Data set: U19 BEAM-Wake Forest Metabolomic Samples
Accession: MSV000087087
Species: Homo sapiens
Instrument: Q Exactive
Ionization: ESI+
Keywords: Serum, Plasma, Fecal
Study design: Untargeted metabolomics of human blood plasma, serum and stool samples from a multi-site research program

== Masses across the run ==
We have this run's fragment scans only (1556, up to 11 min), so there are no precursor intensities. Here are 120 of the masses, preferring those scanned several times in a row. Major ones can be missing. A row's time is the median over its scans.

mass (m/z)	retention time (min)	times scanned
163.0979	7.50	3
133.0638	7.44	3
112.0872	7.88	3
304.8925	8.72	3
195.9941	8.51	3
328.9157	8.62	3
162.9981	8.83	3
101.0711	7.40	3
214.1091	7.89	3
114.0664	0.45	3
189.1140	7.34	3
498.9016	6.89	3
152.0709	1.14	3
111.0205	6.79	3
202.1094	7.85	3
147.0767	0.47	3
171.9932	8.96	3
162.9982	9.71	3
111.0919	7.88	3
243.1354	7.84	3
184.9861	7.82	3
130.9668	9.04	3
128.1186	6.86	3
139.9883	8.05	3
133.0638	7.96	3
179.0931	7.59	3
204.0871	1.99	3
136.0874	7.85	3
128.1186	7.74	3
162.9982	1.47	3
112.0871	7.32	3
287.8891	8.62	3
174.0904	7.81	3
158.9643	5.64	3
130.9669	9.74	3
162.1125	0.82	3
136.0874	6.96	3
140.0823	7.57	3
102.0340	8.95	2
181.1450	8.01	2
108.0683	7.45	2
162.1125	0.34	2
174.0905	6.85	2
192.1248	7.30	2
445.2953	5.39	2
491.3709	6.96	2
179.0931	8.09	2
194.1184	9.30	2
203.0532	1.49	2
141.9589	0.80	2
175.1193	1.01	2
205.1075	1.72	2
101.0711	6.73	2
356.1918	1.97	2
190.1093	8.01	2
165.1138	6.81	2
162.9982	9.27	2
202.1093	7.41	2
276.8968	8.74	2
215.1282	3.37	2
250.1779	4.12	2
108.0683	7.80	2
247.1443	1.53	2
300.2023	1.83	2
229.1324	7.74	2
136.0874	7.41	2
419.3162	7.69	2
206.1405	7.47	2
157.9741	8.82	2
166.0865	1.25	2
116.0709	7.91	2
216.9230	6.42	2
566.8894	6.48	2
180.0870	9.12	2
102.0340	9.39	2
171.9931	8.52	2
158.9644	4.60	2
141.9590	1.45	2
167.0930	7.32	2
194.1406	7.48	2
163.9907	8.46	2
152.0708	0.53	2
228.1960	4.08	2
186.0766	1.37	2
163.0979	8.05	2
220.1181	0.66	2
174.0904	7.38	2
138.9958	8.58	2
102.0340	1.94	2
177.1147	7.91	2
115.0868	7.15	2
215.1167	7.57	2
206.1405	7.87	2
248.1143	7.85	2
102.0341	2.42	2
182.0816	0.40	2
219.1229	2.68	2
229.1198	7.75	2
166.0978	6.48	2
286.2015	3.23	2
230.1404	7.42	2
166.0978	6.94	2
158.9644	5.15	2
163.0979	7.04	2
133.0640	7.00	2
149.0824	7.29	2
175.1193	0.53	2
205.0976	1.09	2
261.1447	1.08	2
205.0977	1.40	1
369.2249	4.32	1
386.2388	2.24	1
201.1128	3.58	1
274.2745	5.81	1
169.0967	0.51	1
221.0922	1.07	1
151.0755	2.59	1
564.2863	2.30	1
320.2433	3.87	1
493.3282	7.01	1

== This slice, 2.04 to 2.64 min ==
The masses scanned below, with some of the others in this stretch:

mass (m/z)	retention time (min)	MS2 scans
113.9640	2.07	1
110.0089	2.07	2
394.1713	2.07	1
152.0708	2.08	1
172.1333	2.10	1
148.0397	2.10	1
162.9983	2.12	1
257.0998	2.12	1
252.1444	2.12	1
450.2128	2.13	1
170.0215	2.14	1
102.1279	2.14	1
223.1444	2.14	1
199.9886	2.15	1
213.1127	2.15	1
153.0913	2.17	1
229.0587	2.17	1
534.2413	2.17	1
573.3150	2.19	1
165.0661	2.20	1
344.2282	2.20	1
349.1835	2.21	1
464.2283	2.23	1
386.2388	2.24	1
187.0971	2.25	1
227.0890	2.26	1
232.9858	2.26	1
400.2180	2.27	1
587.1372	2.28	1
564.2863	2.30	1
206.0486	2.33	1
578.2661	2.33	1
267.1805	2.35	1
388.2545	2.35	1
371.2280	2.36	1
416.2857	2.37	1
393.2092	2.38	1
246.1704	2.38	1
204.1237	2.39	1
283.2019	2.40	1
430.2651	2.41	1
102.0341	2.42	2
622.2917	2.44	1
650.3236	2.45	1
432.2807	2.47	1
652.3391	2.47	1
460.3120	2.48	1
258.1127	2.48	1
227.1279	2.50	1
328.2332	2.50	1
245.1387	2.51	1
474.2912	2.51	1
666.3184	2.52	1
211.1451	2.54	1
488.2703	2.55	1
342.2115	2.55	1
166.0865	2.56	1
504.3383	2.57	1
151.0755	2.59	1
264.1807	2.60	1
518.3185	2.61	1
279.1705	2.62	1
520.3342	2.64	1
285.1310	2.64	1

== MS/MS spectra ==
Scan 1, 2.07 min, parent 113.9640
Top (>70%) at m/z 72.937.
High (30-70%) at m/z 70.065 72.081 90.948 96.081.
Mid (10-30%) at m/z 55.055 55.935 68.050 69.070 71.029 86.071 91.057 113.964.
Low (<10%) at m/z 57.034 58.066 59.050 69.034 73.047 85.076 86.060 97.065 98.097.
Probably not a sample metabolite as such: iron adduct ion, FeC2H4NO+. A better scan would help confirm this. (p = 0.95)

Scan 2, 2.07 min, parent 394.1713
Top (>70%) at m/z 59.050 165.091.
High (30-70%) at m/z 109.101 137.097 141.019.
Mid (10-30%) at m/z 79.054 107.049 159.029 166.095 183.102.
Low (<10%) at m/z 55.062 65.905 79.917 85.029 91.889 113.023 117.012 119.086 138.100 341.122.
C16H28NO10+; most likely C16H24O10 as [M+NH4]+. No structure assigned. (p = 0.99).
Fragment ions: 59.050: C3H7O+ | 79.054: C6H7+ | 85.029: C4H5O2+ | 107.049: C7H7O+ | 109.101: C8H13+ | 113.023: C5H5O3+ | 119.086: C9H11+ | 137.097: C9H13O+ | 141.019: C6H5O4+ | 159.029: C6H7O5+ | 165.091: C10H13O2+ | 183.102: C10H15O3+

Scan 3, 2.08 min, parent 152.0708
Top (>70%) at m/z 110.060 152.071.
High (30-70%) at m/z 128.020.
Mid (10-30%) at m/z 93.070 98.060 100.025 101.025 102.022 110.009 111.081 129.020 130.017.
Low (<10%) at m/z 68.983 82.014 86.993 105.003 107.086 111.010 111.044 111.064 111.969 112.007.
Tentatively Acetaminophen, CC(=O)Nc1ccc(O)cc1 (C8H9NO2, [M+H]+).

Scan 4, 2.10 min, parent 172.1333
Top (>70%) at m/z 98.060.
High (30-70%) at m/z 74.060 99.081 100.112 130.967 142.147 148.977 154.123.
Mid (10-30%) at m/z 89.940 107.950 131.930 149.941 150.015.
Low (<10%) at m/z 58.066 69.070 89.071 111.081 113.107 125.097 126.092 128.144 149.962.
C9H18NO2+; most likely C9H17NO2 as [M+H]+. No structure assigned. (p = 0.83).
Fragment ions: 58.066: C3H8N+ | 69.070: C5H9+ | 74.060: C3H8NO+ | 98.060: C5H8NO+ | 99.081: C6H11O+ | 100.112: C6H14N+ | 111.081: C7H11O+ | 125.097: C8H13O+ | 126.092: C7H12NO+ | 128.144: C8H18N+ | 154.123: C9H16NO+

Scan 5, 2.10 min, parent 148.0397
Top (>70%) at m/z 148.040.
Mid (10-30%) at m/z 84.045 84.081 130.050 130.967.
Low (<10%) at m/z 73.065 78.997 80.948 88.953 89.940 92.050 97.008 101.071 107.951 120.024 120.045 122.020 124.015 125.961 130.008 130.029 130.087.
Tentative composition C8H6NO2+. The call may need more than this one scan.

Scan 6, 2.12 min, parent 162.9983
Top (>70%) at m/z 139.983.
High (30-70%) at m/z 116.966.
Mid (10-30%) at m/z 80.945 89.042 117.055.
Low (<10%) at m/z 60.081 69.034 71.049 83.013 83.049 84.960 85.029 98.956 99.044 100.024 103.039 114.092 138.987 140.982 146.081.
Reads as inorganic or metal-containing ion. A better scan would help confirm this. (p = 0.78)

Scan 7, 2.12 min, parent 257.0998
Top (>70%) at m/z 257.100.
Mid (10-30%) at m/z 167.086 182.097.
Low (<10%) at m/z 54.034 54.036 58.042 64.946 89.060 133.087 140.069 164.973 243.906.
Composition C10H18NaO6+; not identified further. Another ion of the same compound would help confirm this.

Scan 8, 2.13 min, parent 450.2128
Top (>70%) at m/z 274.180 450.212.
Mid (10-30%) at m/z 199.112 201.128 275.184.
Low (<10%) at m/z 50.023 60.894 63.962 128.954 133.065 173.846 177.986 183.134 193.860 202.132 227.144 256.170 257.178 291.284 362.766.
C23H32NO8+; most likely C23H31NO8 as [M+H]+. No structure assigned. (p = 0.80).
Fragment ions: 133.065: C9H9O+ | 199.112: C14H15O+ | 201.128: C14H17O+ | 227.144: C16H19O+ | 256.170: C17H22NO+ | 274.180: C17H24NO2+ | 450.212: C23H32NO8+ precursor
Possible structures for C23H31NO8 [M+H]+ (probability): 11% C[N+]1([O-])CCC23CCCCC2C1Cc1ccc(OC2OC(C(=O)O)C(O)C(O)C2O)cc13 (in silico) | 11% CN1CCC23CCCCC2C1C(O)c1ccc(OC2OC(C(=O)O)C(O)C(O)C2O)cc13 | 78% none of these

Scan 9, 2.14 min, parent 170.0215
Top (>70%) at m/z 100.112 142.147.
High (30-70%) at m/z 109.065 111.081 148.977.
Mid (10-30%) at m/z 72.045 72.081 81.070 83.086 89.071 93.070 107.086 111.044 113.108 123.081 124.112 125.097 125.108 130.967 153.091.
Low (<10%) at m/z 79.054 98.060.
Mass differences fit H3PO4 to 72.045. Fragments with one fitting formula: 72.045 C3H6NO+. No confident formula. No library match.

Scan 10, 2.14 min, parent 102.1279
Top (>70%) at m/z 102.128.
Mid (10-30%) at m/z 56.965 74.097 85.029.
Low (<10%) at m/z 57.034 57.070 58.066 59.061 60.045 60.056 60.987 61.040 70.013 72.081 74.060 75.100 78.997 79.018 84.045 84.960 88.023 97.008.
C6H16N+; most likely C6H15N as [M+H]+. No structure assigned.

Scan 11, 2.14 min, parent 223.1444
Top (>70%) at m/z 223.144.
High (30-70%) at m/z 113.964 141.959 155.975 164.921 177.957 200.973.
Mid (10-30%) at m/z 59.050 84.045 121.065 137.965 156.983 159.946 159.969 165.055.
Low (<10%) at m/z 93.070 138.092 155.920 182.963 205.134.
Tentative composition C12H19N2O2+. Another ion of the same compound would help confirm this. Some main peaks are unassigned, so the spectrum may be mixed.

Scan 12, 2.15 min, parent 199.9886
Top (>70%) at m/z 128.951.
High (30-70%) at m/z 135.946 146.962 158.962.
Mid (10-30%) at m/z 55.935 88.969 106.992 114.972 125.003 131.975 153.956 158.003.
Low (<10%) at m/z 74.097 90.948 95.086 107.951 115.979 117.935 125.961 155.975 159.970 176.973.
Reads as inorganic or metal-containing ion. (p = 0.80)

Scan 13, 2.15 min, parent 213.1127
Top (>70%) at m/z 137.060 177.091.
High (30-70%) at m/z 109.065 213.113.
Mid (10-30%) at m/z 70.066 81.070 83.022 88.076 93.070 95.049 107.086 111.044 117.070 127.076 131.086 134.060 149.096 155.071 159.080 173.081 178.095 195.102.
Mass differences fit H2O to 195.102, 2 H2O to 177.091, 3 H2O to 159.080, C5H8O4 to 81.070. Fragments with one fitting formula: 155.071 C8H11O3+, 149.096 C10H13O+, 137.060 C8H9O2+, 127.076 C7H11O2+, 111.044 C6H7O2+, 109.065 C7H9O+, 107.086 C8H11+, 95.049 C6H7O+, 93.070 C7H9+, 88.076 C4H10NO+, 81.070 C6H9+, 70.066 C4H8N+. No confident formula. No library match.

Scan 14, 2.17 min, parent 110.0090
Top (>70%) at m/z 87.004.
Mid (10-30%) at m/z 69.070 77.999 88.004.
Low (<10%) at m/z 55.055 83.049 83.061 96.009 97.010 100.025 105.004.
Probably not a sample metabolite as such: magnesium adduct ion, MgC3H4NO2+. (p = 0.94)

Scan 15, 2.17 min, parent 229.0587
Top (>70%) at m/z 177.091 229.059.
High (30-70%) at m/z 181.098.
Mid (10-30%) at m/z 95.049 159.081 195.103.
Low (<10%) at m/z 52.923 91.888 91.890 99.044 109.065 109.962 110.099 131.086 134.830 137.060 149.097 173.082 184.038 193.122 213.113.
Fragments with one fitting formula: 137.060 C8H9O2+, 109.065 C7H9O+, 99.044 C5H7O2+, 95.049 C6H7O+. No confident formula. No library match.

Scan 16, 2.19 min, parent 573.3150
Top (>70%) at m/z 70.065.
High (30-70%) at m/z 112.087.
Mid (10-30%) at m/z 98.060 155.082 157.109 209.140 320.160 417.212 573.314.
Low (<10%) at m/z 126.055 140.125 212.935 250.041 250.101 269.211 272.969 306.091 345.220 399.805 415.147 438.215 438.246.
C27H41N8O6+; most likely C27H40N8O6 as [M+H]+. No structure assigned. (p = 0.85). Class: Polypeptides.
Fragment ions: 70.065: C4H8N+ | 98.060: C5H8NO+ | 112.087: C5H10N3+ | 126.055: C6H8NO2+ | 155.082: C7H11N2O2+ | 157.109: C6H13N4O+ | 209.140: C10H17N4O+ | 269.211: C16H29O3+ | 306.091: C22H12NO+ | 320.160: C14H20N6O3+• | 345.220: C9H29N8O6+ | 415.147: C17H19N8O5+ | 417.212: C19H27N7O4+• | 438.215: C23H28N5O4+ | 438.246: C19H32N7O5+ | 573.314: C27H41N8O6+ precursor
Possible structures for C27H40N8O6 [M+H]+ (probability): 43% NC(N)=NCCCC(N)C(=O)N1CCCC1C(=O)N1CCCC1C(=O)NCC(=O)NC(Cc1ccccc1)C(=O)O | 7% NC(N)=NCCCC(N)C(=O)NCC(=O)N1CCCC1C(=O)N1CCCC1C(=O)NC(Cc1ccccc1)C(=O)O | 50% none of these

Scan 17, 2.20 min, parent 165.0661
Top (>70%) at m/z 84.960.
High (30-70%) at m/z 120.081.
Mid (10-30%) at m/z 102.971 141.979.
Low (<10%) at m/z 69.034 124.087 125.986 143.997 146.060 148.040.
No confident formula. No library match.

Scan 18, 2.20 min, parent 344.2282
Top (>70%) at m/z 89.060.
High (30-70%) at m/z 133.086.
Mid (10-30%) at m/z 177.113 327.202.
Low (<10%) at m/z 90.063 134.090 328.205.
heptaethylene glycol, OCCOCCOCCOCCOCCOCCOCCO or a close isomer (C14H30O8, [M+NH4]+). (p = 0.98).
Fragment ions: 89.060: C4H9O2+ | 133.086: C6H13O3+ | 177.113: C8H17O4+ | 327.202: C14H31O8+
Possible structures for C14H30O8 [M+NH4]+ (probability): 48% heptaethylene glycol, OCCOCCOCCOCCOCCOCCOCCO | 52% none of these

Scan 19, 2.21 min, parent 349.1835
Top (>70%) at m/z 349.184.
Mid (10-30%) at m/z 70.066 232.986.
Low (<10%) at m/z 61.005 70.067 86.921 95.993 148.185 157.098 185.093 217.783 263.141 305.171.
Elutes with scan 18, and together they fit one molecule, C14H30O8, as [M+NH4]+ there and [M+Na]+ here. Without that clue: Fragments with one fitting formula: 157.098 C7H13N2O2+, 70.066 C4H8N+. No confident formula. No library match.

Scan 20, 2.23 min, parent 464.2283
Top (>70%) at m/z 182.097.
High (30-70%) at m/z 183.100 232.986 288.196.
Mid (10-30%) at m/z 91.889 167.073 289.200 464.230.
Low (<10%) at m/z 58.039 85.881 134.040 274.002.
Tentative composition C24H34NO8+. A better scan would help confirm this. (p = 0.74).
Fragment ions: 167.073: C12H9N+• | 182.097: C13H12N+ | 288.196: C18H26NO2+ | 464.230: C24H34NO8+ precursor

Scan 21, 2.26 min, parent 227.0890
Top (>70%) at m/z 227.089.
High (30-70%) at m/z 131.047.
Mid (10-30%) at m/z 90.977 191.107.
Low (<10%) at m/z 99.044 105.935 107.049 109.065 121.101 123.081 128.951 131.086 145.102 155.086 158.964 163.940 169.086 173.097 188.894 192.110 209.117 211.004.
Composition C9H16NaO5+; not identified further. Another ion of the same compound would help confirm this.

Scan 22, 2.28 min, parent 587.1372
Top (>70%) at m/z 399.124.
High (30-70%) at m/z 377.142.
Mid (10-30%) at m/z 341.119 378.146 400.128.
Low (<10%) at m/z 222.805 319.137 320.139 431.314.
Tentative composition C26H28NaO14+.

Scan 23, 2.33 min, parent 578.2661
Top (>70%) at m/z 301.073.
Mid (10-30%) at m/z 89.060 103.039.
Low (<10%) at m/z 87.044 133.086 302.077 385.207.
Composition C22H44NO16+; not identified further. A better scan would help confirm this. (p = 0.97).
Fragment ions: 87.044: C4H7O2+ | 89.060: C4H9O2+ | 103.039: C4H7O3+ | 133.086: C6H13O3+ | 301.073: C19H11NO3+• | 385.207: C16H33O10+

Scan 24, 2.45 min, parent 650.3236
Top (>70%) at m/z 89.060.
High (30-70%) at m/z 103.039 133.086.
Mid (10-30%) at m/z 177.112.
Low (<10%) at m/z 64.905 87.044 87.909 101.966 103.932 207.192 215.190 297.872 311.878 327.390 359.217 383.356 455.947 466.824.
Fragments with one fitting formula: 133.086 C6H13O3+, 103.039 C4H7O3+, 89.060 C4H9O2+, 87.044 C4H7O2+. No confident formula. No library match.

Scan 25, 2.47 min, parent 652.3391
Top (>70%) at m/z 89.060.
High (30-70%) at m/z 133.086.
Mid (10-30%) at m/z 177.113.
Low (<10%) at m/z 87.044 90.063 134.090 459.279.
C26H54NO17+; most likely C26H50O17 as [M+NH4]+. No structure assigned. (p = 0.97).
Fragment ions: 87.044: C4H7O2+ | 89.060: C4H9O2+ | 133.086: C6H13O3+ | 177.113: C8H17O4+ | 459.279: C20H43O11+
Possible structures for C26H50O17 [M+NH4]+ (probability): 15% O=C(O)C1OC(OCCOCCOCCOCCOCCOCCOCCOCCOCCOCCO)C(O)C(O)C1O (in silico) | 85% none of these

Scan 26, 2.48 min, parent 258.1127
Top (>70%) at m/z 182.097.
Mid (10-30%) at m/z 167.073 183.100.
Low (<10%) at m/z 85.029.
C15H16NO3+; most likely C15H15NO3 as [M+H]+. No structure assigned. (p = 0.86).
Fragment ions: 85.029: C4H5O2+ | 167.073: C12H9N+• | 182.097: C13H12N+
Possible structures for C15H15NO3 [M+H]+ (probability): 16% 2-(1-phenyl-1-pyridin-2-ylethoxy)acetic acid, CC(OCC(=O)O)(c1ccccc1)c1ccccn1 | 84% none of these

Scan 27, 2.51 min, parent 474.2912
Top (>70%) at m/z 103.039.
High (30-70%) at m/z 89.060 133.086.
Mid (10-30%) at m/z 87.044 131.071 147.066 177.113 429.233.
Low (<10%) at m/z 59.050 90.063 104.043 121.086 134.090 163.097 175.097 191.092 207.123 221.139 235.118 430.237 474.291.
C20H44NO11+; most likely C20H40O11 as [M+NH4]+. No structure assigned. (p = 0.98).
Fragment ions: 87.044: C4H7O2+ | 89.060: C4H9O2+ | 103.039: C4H7O3+ | 131.071: C6H11O3+ | 133.086: C6H13O3+ | 147.066: C6H11O4+ | 175.097: C8H15O4+ | 177.113: C8H17O4+ | 191.092: C8H15O5+ | 207.123: C9H19O5+ | 235.118: C10H19O6+ | 429.233: C18H37O11+ | 474.291: C20H44NO11+ precursor
Possible structures for C20H40O11 [M+NH4]+ (probability): 19% CCOC(=O)COCCOCCOCCOCCOCCOCCOCCOCCO (in silico) | 81% none of these

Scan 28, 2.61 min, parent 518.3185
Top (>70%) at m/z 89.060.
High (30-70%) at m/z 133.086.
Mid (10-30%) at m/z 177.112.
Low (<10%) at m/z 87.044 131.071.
C22H48NO12+; most likely C22H44O12 as [M+NH4]+. No structure assigned. (p = 0.85).
Fragment ions: 87.044: C4H7O2+ | 89.060: C4H9O2+ | 133.086: C6H13O3+ | 177.112: C8H17O4+
Possible structures (probability): 23% COC(=O)CCOCCOCCOCCOCCOCCOCCOCCOCCOCCO as [M+NH4]+ | 22% NOCCOCCOCCOCCOCCOCCOCCOCCOCCOCCOCCO as [M+H]+ | 55% none of these

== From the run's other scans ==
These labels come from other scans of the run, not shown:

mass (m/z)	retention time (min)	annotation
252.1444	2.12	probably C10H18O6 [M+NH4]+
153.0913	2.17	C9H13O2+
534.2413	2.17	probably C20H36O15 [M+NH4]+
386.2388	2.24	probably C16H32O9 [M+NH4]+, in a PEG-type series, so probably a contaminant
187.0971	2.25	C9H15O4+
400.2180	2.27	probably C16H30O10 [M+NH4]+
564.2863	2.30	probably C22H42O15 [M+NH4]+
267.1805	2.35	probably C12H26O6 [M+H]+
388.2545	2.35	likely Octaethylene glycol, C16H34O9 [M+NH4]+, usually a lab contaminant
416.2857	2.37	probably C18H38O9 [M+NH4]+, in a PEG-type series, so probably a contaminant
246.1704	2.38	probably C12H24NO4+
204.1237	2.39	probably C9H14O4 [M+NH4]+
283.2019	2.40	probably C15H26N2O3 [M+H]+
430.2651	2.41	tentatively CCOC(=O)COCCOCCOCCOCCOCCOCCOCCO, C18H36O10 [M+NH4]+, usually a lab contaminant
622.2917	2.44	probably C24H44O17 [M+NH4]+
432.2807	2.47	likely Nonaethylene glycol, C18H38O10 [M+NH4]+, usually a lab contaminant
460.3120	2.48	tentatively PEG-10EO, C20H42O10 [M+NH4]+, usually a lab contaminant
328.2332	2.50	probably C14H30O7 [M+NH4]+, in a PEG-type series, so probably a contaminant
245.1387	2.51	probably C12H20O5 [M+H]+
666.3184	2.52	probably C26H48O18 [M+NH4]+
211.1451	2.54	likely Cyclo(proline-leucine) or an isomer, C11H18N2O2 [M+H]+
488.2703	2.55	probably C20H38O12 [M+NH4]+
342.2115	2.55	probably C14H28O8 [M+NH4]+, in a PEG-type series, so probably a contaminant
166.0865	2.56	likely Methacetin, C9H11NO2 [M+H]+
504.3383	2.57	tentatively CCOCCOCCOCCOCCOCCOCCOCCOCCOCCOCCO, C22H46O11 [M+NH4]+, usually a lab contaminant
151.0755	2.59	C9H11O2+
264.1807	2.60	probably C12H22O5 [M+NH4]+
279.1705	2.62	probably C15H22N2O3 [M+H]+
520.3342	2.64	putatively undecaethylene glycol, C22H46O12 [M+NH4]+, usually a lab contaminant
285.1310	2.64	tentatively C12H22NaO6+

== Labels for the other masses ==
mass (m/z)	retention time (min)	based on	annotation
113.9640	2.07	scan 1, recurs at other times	probably an iron adduct ion (perhaps background, or a peak's tail)
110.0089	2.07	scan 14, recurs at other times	probably a magnesium adduct ion (perhaps background, or a peak's tail)
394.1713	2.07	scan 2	probably C16H24O10 [M+NH4]+
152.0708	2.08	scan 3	tentatively Acetaminophen, C8H9NO2 [M+H]+
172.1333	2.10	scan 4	probably C9H17NO2 [M+H]+
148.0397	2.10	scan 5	tentatively C8H6NO2+
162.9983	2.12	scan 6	probably an inorganic or metal-containing ion
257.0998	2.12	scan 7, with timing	probably [M+Na]+ of the molecule that gives 252.1444 (C10H18O6)
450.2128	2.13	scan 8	probably C23H31NO8 [M+H]+
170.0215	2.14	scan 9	unlabelled
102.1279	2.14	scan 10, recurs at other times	probably C6H15N [M+H]+ (perhaps background, or a peak's tail)
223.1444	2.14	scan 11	tentatively C12H19N2O2+ (the spectrum may be mixed)
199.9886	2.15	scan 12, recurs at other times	probably an inorganic or metal-containing ion (perhaps background, or a peak's tail)
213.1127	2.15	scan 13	unlabelled
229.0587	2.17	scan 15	unlabelled
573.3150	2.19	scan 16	probably C27H40N8O6 [M+H]+
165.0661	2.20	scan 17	unlabelled
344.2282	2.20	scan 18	heptaethylene glycol or an isomer, C14H30O8 [M+NH4]+, usually a lab contaminant
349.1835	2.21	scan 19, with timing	probably [M+Na]+ of the molecule that gives 344.2282 (heptaethylene glycol or an isomer), usually a lab contaminant
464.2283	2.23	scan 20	tentatively C24H34NO8+
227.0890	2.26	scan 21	probably C9H16NaO5+
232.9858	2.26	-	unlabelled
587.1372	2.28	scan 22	tentatively C26H28NaO14+
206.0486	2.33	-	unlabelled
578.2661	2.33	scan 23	probably C22H44NO16+
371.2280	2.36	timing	probably [M+H]+ of the molecule that gives 388.2545 (likely Octaethylene glycol), usually a lab contaminant
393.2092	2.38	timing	probably [M+Na]+ of the molecule that gives 388.2545 (likely Octaethylene glycol), usually a lab contaminant
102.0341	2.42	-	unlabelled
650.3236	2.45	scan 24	unlabelled
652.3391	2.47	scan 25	probably C26H50O17 [M+NH4]+
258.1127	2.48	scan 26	probably C15H15NO3 [M+H]+
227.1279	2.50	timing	probably [M+H-H2O]+ of the molecule that gives 245.1387 (C12H20O5)
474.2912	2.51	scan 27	probably C20H40O11 [M+NH4]+, in a PEG-type series, so probably a contaminant
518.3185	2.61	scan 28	probably C22H44O12 [M+NH4]+, in a PEG-type series, so probably a contaminant

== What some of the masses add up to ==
- At 2.12 min, 2 masses probably come from one molecule, C10H18O6: 252.1444 [M+NH4]+ and 257.0998 [M+Na]+.
- At 2.20 min, 2 masses probably come from one molecule, heptaethylene glycol or an isomer (C14H30O8), usually a lab contaminant: 344.2282 [M+NH4]+ and 349.1835 [M+Na]+.
- At 2.35 min, 3 masses probably come from one molecule, likely Octaethylene glycol (C16H34O9), usually a lab contaminant: 388.2545 [M+NH4]+, 371.2280 [M+H]+ and 393.2092 [M+Na]+.
- At 2.51 min, 2 masses probably come from one molecule, C12H20O5: 245.1387 [M+H]+ and 227.1279 [M+H-H2O]+.